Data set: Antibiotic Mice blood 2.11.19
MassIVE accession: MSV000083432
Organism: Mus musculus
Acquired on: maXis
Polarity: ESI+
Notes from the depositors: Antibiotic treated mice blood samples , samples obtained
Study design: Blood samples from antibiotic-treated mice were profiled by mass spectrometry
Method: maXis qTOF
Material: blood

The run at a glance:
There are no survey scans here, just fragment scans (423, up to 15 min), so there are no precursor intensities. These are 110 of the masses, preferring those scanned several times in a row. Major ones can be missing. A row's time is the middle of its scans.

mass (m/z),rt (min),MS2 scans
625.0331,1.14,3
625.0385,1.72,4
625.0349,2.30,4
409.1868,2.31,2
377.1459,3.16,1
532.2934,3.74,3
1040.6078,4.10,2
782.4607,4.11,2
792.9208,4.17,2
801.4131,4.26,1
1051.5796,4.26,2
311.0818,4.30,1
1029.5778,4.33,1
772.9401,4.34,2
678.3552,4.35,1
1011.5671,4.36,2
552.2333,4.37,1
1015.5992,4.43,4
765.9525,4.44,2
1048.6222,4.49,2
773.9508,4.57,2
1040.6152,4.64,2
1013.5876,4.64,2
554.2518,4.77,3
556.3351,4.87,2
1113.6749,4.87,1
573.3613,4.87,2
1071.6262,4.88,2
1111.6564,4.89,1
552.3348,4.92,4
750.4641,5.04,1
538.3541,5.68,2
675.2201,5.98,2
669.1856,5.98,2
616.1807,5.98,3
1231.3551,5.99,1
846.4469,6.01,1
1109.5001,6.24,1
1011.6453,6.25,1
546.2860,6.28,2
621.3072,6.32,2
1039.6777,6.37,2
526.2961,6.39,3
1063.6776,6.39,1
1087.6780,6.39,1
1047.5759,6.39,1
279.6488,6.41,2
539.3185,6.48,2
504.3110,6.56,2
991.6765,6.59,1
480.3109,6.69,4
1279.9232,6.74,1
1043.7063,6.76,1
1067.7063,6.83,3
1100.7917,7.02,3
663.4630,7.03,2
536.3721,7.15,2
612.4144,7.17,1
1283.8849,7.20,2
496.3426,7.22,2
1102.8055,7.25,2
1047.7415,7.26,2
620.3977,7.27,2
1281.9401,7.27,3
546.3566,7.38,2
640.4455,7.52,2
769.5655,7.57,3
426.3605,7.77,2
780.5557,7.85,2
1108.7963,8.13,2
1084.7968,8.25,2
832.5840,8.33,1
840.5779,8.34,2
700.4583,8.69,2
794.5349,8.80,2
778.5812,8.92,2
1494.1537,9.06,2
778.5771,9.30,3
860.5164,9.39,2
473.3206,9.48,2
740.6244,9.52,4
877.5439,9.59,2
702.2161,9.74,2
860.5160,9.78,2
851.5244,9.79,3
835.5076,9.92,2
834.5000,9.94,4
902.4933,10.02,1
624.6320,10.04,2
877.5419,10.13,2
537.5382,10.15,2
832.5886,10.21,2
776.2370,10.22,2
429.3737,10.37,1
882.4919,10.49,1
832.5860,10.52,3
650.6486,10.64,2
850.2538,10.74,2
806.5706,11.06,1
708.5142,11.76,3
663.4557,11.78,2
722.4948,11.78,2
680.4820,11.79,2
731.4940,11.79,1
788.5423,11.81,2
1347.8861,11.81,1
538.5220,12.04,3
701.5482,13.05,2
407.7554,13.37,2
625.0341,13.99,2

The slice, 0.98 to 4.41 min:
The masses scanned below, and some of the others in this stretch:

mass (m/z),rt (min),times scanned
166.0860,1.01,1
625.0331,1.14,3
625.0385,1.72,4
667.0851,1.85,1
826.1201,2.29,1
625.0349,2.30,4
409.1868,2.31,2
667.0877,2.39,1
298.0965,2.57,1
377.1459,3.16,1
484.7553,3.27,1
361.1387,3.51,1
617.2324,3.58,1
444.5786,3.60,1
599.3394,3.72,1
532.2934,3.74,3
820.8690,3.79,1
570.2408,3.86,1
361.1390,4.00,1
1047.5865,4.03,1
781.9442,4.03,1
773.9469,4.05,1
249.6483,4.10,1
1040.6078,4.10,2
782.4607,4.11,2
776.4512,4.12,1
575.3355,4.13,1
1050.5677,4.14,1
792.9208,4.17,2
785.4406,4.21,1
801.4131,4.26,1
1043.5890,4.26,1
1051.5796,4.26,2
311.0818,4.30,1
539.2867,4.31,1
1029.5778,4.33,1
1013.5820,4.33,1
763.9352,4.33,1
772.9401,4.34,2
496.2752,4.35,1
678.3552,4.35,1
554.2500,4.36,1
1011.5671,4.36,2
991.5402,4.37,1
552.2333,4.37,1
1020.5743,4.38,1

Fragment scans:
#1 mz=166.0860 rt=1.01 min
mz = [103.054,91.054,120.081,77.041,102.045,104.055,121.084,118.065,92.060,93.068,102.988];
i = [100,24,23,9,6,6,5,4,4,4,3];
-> Formula C9H11NO2, ion [M+H]+. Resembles Phenylalanine (NC(Cc1ccccc1)C(=O)O) but not peak for peak; possibly an isomer. Class: Carboxylic acids and derivatives.
Peak assignments: m/z 120.081 C8H10N+ loss of CH2O2; m/z 118.065 C8H8N+ loss of CH4O2; m/z 103.054 C8H7+ loss of CH5NO2; m/z 91.054 C7H7+ loss of C2H5NO2

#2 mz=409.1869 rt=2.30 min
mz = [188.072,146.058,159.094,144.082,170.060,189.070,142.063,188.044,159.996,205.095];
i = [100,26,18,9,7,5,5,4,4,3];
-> The ion is C22H25N4O4+. Estimated probability 0.99. Class: Indoles and derivatives.
Peak assignments: m/z 189.070 C15H9+; m/z 188.072 C11H10NO2+; m/z 170.060 C11H8NO+

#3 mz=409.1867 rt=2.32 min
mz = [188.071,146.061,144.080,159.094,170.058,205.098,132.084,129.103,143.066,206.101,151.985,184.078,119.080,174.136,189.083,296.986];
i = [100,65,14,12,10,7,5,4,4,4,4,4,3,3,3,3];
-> The ion is C22H25N4O4+. Estimated probability 0.99. Class: Indoles and derivatives.
Peak assignments: m/z 205.098 C11H13N2O2+; m/z 188.071 C11H10NO2+; m/z 146.061 C9H8NO+; m/z 144.080 C10H10N+; m/z 129.103 C6H13N2O+

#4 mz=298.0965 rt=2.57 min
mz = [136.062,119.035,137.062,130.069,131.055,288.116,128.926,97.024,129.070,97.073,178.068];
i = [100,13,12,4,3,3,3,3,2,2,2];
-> [M+H]+ of C11H15N5O3S, probably 5'-methylthioadenosine, CSCC1OC(n2cnc3c(N)ncnc32)C(O)C1O. Estimated probability 0.73.
Candidates for C11H15N5O3S [M+H]+, with the chance of each: 0.73 5'-methylthioadenosine, CSCC1OC(n2cnc3c(N)ncnc32)C(O)C1O; 0.27 none of these
Peak assignments: m/z 137.062 C5H13O2S+ loss of C6H3N5O; m/z 136.062 C5H6N5+ protonated adenine; m/z 130.069 C6H12NS+ loss of C5H4N4O3; m/z 119.035 C5H3N4+ loss of C6H13NO3S

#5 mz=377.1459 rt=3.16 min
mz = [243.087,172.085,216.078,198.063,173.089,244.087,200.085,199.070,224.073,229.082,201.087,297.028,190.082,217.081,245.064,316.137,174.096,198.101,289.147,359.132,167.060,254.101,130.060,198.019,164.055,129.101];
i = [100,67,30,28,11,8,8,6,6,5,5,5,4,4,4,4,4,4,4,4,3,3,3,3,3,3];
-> [M+H]+ of C17H20N4O6. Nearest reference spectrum Riboflavin, Cc1cc2nc3c(=O)[nH]c(=O)nc-3n(CC(O)C(O)C(O)CO)c2cc1C; the fit is partial, so an isomer is as likely. (Organoheterocyclic compounds > Pteridines and derivatives).
Peak assignments: m/z 244.087 C16H10N3+; m/z 216.078 C11H10N3O2+ loss of C6H11NO4

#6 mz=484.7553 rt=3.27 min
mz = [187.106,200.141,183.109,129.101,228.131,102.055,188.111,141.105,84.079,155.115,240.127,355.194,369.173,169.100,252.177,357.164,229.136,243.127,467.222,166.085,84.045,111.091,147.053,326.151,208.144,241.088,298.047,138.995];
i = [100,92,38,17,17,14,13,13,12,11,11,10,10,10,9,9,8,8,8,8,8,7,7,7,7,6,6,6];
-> By mass alone: 111.091 C6H11N2+, 102.055 C4H8NO2+, 84.045 C4H6NO+.

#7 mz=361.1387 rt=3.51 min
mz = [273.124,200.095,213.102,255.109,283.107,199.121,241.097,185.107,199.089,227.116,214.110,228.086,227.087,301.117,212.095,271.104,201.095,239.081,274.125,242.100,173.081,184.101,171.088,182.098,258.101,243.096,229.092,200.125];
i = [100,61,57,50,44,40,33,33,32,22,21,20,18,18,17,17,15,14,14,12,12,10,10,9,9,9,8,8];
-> Best ion formula, uncertain: C18H21N2O6+. Estimated probability 0.69.
Peak assignments: m/z 301.117 C16H17N2O4+ loss of C2H4O2; m/z 283.107 C16H15N2O3+ loss of C2H6O3; m/z 273.124 C15H17N2O3+ loss of C3H4O3; m/z 243.096 C10H15N2O5+ loss of C8H6O; m/z 241.097 C14H13N2O2+ loss of C4H8O4; m/z 239.081 C14H11N2O2+ loss of C4H10O4; m/z 228.086 C10H14NO5+ loss of C8H7NO; m/z 213.102 C13H13N2O+ loss of C5H8O5; m/z 185.107 C12H13N2+ loss of C6H8O6; m/z 182.098 C13H12N+ loss of C5H9NO6; m/z 173.081 C8H13O4+ loss of C10H8N2O2

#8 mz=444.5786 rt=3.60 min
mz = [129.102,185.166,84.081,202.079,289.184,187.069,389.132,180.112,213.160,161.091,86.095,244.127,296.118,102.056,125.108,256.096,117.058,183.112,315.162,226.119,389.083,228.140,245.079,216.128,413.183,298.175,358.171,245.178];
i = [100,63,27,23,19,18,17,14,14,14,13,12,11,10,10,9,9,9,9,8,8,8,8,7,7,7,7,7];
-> By mass alone: 125.108 C7H13N2+, 102.056 C4H8NO2+, 84.081 C5H10N+.

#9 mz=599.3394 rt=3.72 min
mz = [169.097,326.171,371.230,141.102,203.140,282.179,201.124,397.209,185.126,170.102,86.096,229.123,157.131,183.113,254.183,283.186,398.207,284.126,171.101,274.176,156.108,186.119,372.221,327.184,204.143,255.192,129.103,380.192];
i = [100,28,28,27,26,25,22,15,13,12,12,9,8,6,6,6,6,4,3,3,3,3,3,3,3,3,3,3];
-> Ion C27H47N6O9+, likely [M+H]+ of C27H46N6O9; structure open. Estimated probability 0.96. Class: Polypeptides.
Peak assignments: m/z 398.207 C17H28N5O6+; m/z 397.209 C18H29N4O6+; m/z 326.171 C15H24N3O5+; m/z 254.183 C8H24N5O4+; m/z 229.123 C15H17O2+; m/z 203.140 C9H19N2O3+; m/z 201.124 C9H17N2O3+; m/z 183.113 C9H15N2O2+; m/z 169.097 C8H13N2O2+; m/z 141.102 C7H13N2O+; m/z 86.096 C5H12N+

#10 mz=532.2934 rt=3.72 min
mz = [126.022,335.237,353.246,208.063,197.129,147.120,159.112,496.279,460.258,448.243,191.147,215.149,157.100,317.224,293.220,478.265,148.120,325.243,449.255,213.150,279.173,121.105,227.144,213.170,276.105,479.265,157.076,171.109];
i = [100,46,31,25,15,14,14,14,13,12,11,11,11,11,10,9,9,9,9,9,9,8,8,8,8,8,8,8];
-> Ion C26H46NO8S+, likely [M+H]+ of C26H45NO8S; structure open. Estimated probability 0.80. Class: Steroids and steroid derivatives. This scan alone may not settle the call.
Peak assignments: m/z 479.265 C23H43O8S+ loss of C3H3N; m/z 478.265 C26H40NO5S+ loss of 3 H2O; m/z 353.246 C24H33O2+; m/z 335.237 C24H31O+; m/z 317.224 C24H29+; m/z 279.173 C20H23O+; m/z 276.105 C15H18NO2S+; m/z 227.144 C16H19O+; m/z 213.150 C12H21O3+; m/z 208.063 C7H14NO4S+; m/z 191.147 C10H23OS+; m/z 157.100 C12H13+; m/z 147.120 C8H19S+; m/z 126.022 C2H8NO3S+

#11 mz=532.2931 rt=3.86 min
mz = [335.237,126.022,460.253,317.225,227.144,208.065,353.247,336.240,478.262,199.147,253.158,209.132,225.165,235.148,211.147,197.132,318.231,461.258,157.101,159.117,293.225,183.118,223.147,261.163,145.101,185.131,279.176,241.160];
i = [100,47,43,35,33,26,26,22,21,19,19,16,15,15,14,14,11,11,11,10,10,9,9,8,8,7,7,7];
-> Ion C26H46NO8S+, likely [M+H]+ of C26H45NO8S; structure open. Estimated probability 0.98. Class: Steroids and steroid derivatives.
Candidates for C26H45NO8S [M+H]+, with the chance of each: 0.04 CC(CCC(=O)NCCS(=O)(=O)O)C1CCC2(O)C3C(O)CC4CC(O)CC(O)C4(C)C3CCC12C; 0.03 CC(CCC(=O)NCCS(=O)(=O)O)C1CCC2C3C(O)C(O)C4CC(O)CCC4(C)C3CC(O)C12C (in silico); 0.03 CC(CCC(=O)NCCS(=O)(=O)O)C1CCC2C3C(O)CC4CC(O)CC(O)C4(C)C3CC(O)C12C (in silico); 0.90 none of these
Peak assignments: m/z 478.262 C26H40NO5S+ loss of 3 H2O; m/z 460.253 C26H38NO4S+; m/z 353.247 C24H33O2+; m/z 335.237 C24H31O+; m/z 317.225 C24H29+; m/z 261.163 C20H21+; m/z 253.158 C18H21O+; m/z 241.160 C17H21O+; m/z 235.148 C18H19+; m/z 227.144 C16H19O+; m/z 225.165 C17H21+; m/z 223.147 C17H19+; m/z 211.147 C16H19+; m/z 209.132 C16H17+; m/z 208.065 C7H14NO4S+; m/z 199.147 C15H19+; m/z 197.132 C15H17+; m/z 183.118 C14H15+; m/z 159.117 C12H15+; m/z 157.101 C12H13+; m/z 145.101 C11H13+; m/z 126.022 C2H8NO3S+

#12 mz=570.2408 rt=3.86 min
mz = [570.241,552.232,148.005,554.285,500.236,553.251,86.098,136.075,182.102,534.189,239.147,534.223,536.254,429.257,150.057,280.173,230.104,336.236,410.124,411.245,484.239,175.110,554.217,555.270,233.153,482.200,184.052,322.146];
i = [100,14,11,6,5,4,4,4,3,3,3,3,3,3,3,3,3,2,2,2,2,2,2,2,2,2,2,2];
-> Losses from the precursor: C3H2O3 to 484.239. By mass alone: 86.098 C5H12N+.

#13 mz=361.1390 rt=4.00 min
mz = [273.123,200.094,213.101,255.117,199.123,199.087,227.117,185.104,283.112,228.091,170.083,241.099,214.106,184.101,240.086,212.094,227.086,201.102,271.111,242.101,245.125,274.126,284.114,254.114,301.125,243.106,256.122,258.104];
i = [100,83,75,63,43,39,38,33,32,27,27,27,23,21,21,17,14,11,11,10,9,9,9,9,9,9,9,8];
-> Best ion formula, uncertain: C18H21N2O6+. Estimated probability 0.69.
Peak assignments: m/z 273.123 C15H17N2O3+ loss of C3H4O3; m/z 241.099 C14H13N2O2+ loss of C4H8O4; m/z 240.086 C11H14NO5+ loss of C7H7NO; m/z 227.117 C14H15N2O+ loss of C4H6O5; m/z 201.102 C12H13N2O+ loss of C6H8O5; m/z 199.123 C13H15N2+ loss of C5H6O6; m/z 199.087 C12H11N2O+ loss of C6H10O5

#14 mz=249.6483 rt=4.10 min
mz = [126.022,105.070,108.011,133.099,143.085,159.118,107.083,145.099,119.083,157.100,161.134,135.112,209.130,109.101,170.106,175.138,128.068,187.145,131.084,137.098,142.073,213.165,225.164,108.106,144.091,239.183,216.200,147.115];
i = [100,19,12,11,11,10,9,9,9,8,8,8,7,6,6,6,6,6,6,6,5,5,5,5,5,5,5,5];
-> No confident match or formula.

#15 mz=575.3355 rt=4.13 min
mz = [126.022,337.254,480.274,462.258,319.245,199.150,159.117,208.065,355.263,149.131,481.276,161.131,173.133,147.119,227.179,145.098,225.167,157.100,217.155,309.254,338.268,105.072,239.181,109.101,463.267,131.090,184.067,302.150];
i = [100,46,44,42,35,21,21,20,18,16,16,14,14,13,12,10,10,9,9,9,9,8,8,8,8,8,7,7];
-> By mass alone: 173.133 C13H17+, 159.117 C12H15+. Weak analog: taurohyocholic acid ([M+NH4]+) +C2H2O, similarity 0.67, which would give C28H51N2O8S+.

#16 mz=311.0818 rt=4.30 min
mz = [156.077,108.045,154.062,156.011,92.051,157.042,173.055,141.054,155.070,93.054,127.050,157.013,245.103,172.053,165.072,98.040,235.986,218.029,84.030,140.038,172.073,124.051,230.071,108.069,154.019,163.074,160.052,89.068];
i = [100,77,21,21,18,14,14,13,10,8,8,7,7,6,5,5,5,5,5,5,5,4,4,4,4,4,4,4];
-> [M+H]+ of C12H14N4O4S. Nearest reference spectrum Sulfadimethoxine, COc1cc(NS(=O)(=O)c2ccc(N)cc2)nc(OC)n1; the fit is partial, so an isomer is as likely. The isomer Sulfadoxine (COc1ncnc(NS(=O)(=O)c2ccc(N)cc2)c1OC) fits about as well. (Benzenoids / Benzene and substituted derivatives).
Peak assignments: m/z 245.103 C12H13N4O2+ loss of H2O2S; m/z 173.055 C6H9N2O4+ loss of C6H6N2S; m/z 157.042 C6H9N2OS+ loss of C6H6N2O3; m/z 156.077 C6H10N3O2+ loss of C6H5NO2S; m/z 156.011 C6H6NO2S+ loss of C6H9N3O2; m/z 155.070 C8H11O3+ loss of C4H4N4OS; m/z 154.062 C6H8N3O2+ loss of C6H7NO2S; m/z 141.054 C7H9O3+ loss of C5H6N4OS; m/z 127.050 C5H7N2O2+ loss of C7H8N2O2S; m/z 124.051 C5H6N3O+ loss of C7H9NO3S; m/z 108.045 C6H6NO+; m/z 92.051 C6H6N+

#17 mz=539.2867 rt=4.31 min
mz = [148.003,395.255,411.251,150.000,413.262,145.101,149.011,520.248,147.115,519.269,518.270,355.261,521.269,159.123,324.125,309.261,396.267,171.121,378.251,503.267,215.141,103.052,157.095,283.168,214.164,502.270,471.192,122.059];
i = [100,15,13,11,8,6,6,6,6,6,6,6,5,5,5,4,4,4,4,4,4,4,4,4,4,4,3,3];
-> [M+Na]+ of C26H45NO7S; a weak lead is Taurocholic acid, CC(CCC(=O)NCCS(=O)(=O)O)C1CCC2C3C(O)CC4CC(O)CCC4(C)C3CC(O)C12C or something close to it. The selected precursor is its M+1 isotope peak. Estimated probability 0.56.

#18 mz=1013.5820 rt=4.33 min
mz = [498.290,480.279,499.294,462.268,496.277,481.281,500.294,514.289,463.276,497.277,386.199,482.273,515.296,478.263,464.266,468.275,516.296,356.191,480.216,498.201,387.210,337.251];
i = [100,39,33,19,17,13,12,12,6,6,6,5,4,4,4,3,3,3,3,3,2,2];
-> Best ion formula, uncertain: C52H89N2O13S2+. This ion alone may not settle the call. Estimated probability 0.79.

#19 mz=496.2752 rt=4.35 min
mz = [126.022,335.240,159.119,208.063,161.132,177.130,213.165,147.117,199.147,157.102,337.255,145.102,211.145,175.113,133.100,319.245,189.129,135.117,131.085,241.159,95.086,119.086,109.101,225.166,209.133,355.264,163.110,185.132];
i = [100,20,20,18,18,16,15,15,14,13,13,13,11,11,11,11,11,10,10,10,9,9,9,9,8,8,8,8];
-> The ion is C26H42NO6S+. Estimated probability 1.00. Class: Steroids and steroid derivatives.
Peak assignments: m/z 241.159 C17H21O+; m/z 213.165 C16H21+; m/z 209.133 C16H17+; m/z 208.063 C7H14NO4S+; m/z 199.147 C15H19+; m/z 189.129 C13H17O+; m/z 185.132 C14H17+; m/z 177.130 C9H21OS+; m/z 175.113 C12H15O+; m/z 161.132 C12H17+; m/z 159.119 C9H19S+; m/z 157.102 C12H13+; m/z 147.117 C11H15+; m/z 145.102 C11H13+; m/z 135.117 C10H15+; m/z 131.085 C10H11+; m/z 126.022 C2H8NO3S+; m/z 119.086 C9H11+; m/z 109.101 C8H13+; m/z 95.086 C7H11+

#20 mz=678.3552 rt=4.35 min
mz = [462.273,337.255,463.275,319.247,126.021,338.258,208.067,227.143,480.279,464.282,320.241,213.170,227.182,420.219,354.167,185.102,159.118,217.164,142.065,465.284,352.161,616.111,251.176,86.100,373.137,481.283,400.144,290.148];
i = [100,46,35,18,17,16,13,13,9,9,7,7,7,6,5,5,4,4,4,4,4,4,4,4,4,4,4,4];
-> [M+H]+ of C32H55NO12S; a weak lead is CC(CCC(=O)NCCS(=O)(=O)O)C1CCC2C3C(O)CC4CC(OC5OC(CO)C(O)C(O)C5O)CCC4(C)C3CC(O)C12C or something close to it. Estimated probability 0.52. Class: Steroids and steroid derivatives.
Candidates for C32H55NO12S [M+H]+, with the chance of each: 0.43 CC(CCC(=O)NCCS(=O)(=O)O)C1CCC2C3C(O)CC4CC(OC5OC(CO)C(O)C(O)C5O)CCC4(C)C3CC(O)C12C; 0.57 none of these
Peak assignments: m/z 462.273 C22H40NO9+; m/z 352.161 C14H26NO9+; m/z 227.182 C14H27S+; m/z 227.143 C16H19O+; m/z 159.118 C12H15+; m/z 142.065 C10H8N+; m/z 126.021 C2H8NO3S+

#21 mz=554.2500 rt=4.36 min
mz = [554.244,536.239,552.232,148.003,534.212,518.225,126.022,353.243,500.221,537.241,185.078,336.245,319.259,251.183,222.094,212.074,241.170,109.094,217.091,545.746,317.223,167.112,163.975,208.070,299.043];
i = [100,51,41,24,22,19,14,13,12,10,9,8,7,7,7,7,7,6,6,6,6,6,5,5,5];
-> Losses from the precursor: H2O to 536.239, 2 H2O to 518.225.

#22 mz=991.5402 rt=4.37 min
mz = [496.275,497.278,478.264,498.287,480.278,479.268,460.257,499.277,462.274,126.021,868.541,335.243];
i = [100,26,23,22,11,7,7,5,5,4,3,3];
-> Best ion formula, uncertain: C52H83N2O12S2+. Estimated probability 0.86. Class: Steroids and steroid derivatives. This ion alone may not settle the call.
Peak assignments: m/z 126.021 C2H8NO3S+

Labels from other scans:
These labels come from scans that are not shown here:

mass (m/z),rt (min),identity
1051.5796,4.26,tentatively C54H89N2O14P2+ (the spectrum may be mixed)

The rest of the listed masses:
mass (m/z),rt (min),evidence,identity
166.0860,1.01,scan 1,"tentatively Phenylalanine or an isomer, C9H11NO2 [M+H]+"
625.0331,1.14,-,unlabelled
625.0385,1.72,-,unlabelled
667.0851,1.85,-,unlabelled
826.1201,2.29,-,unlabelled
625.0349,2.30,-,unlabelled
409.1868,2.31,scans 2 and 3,C22H25N4O4+
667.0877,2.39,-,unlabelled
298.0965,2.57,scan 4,"likely 5'-methylthioadenosine, C11H15N5O3S [M+H]+"
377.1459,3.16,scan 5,"tentatively Riboflavin or an isomer, C17H20N4O6 [M+H]+"
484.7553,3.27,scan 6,unlabelled
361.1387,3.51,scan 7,tentatively C18H21N2O6+
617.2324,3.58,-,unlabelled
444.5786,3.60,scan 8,unlabelled
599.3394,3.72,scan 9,probably C27H46N6O9 [M+H]+
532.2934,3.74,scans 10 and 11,probably C26H45NO8S [M+H]+
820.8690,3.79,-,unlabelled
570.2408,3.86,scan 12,unlabelled
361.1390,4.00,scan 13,tentatively C18H21N2O6+
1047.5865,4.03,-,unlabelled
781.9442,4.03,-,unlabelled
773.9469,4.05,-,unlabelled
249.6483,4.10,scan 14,unlabelled
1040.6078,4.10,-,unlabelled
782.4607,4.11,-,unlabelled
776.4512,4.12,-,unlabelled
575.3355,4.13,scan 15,unlabelled
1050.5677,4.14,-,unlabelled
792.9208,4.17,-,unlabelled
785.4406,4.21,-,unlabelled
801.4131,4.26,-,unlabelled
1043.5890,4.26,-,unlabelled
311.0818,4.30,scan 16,"tentatively Sulfadimethoxine or an isomer, C12H14N4O4S [M+H]+, often an added standard"
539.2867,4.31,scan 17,perhaps an isotope peak of C26H45NNaO7S+
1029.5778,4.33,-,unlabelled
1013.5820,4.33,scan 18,tentatively C52H89N2O13S2+
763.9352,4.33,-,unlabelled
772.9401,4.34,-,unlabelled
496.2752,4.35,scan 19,C26H42NO6S+
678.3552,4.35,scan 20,"tentatively CC(CCC(=O)NCCS(=O)(=O)O)C1CCC2C3C(O)CC4CC(OC5OC(CO)C(O)C(O)C5O)CCC4(C)C3CC(O)C12C or an isomer, C32H55NO12S [M+H]+"
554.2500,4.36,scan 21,unlabelled
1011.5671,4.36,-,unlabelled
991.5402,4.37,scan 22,tentatively C52H83N2O12S2+
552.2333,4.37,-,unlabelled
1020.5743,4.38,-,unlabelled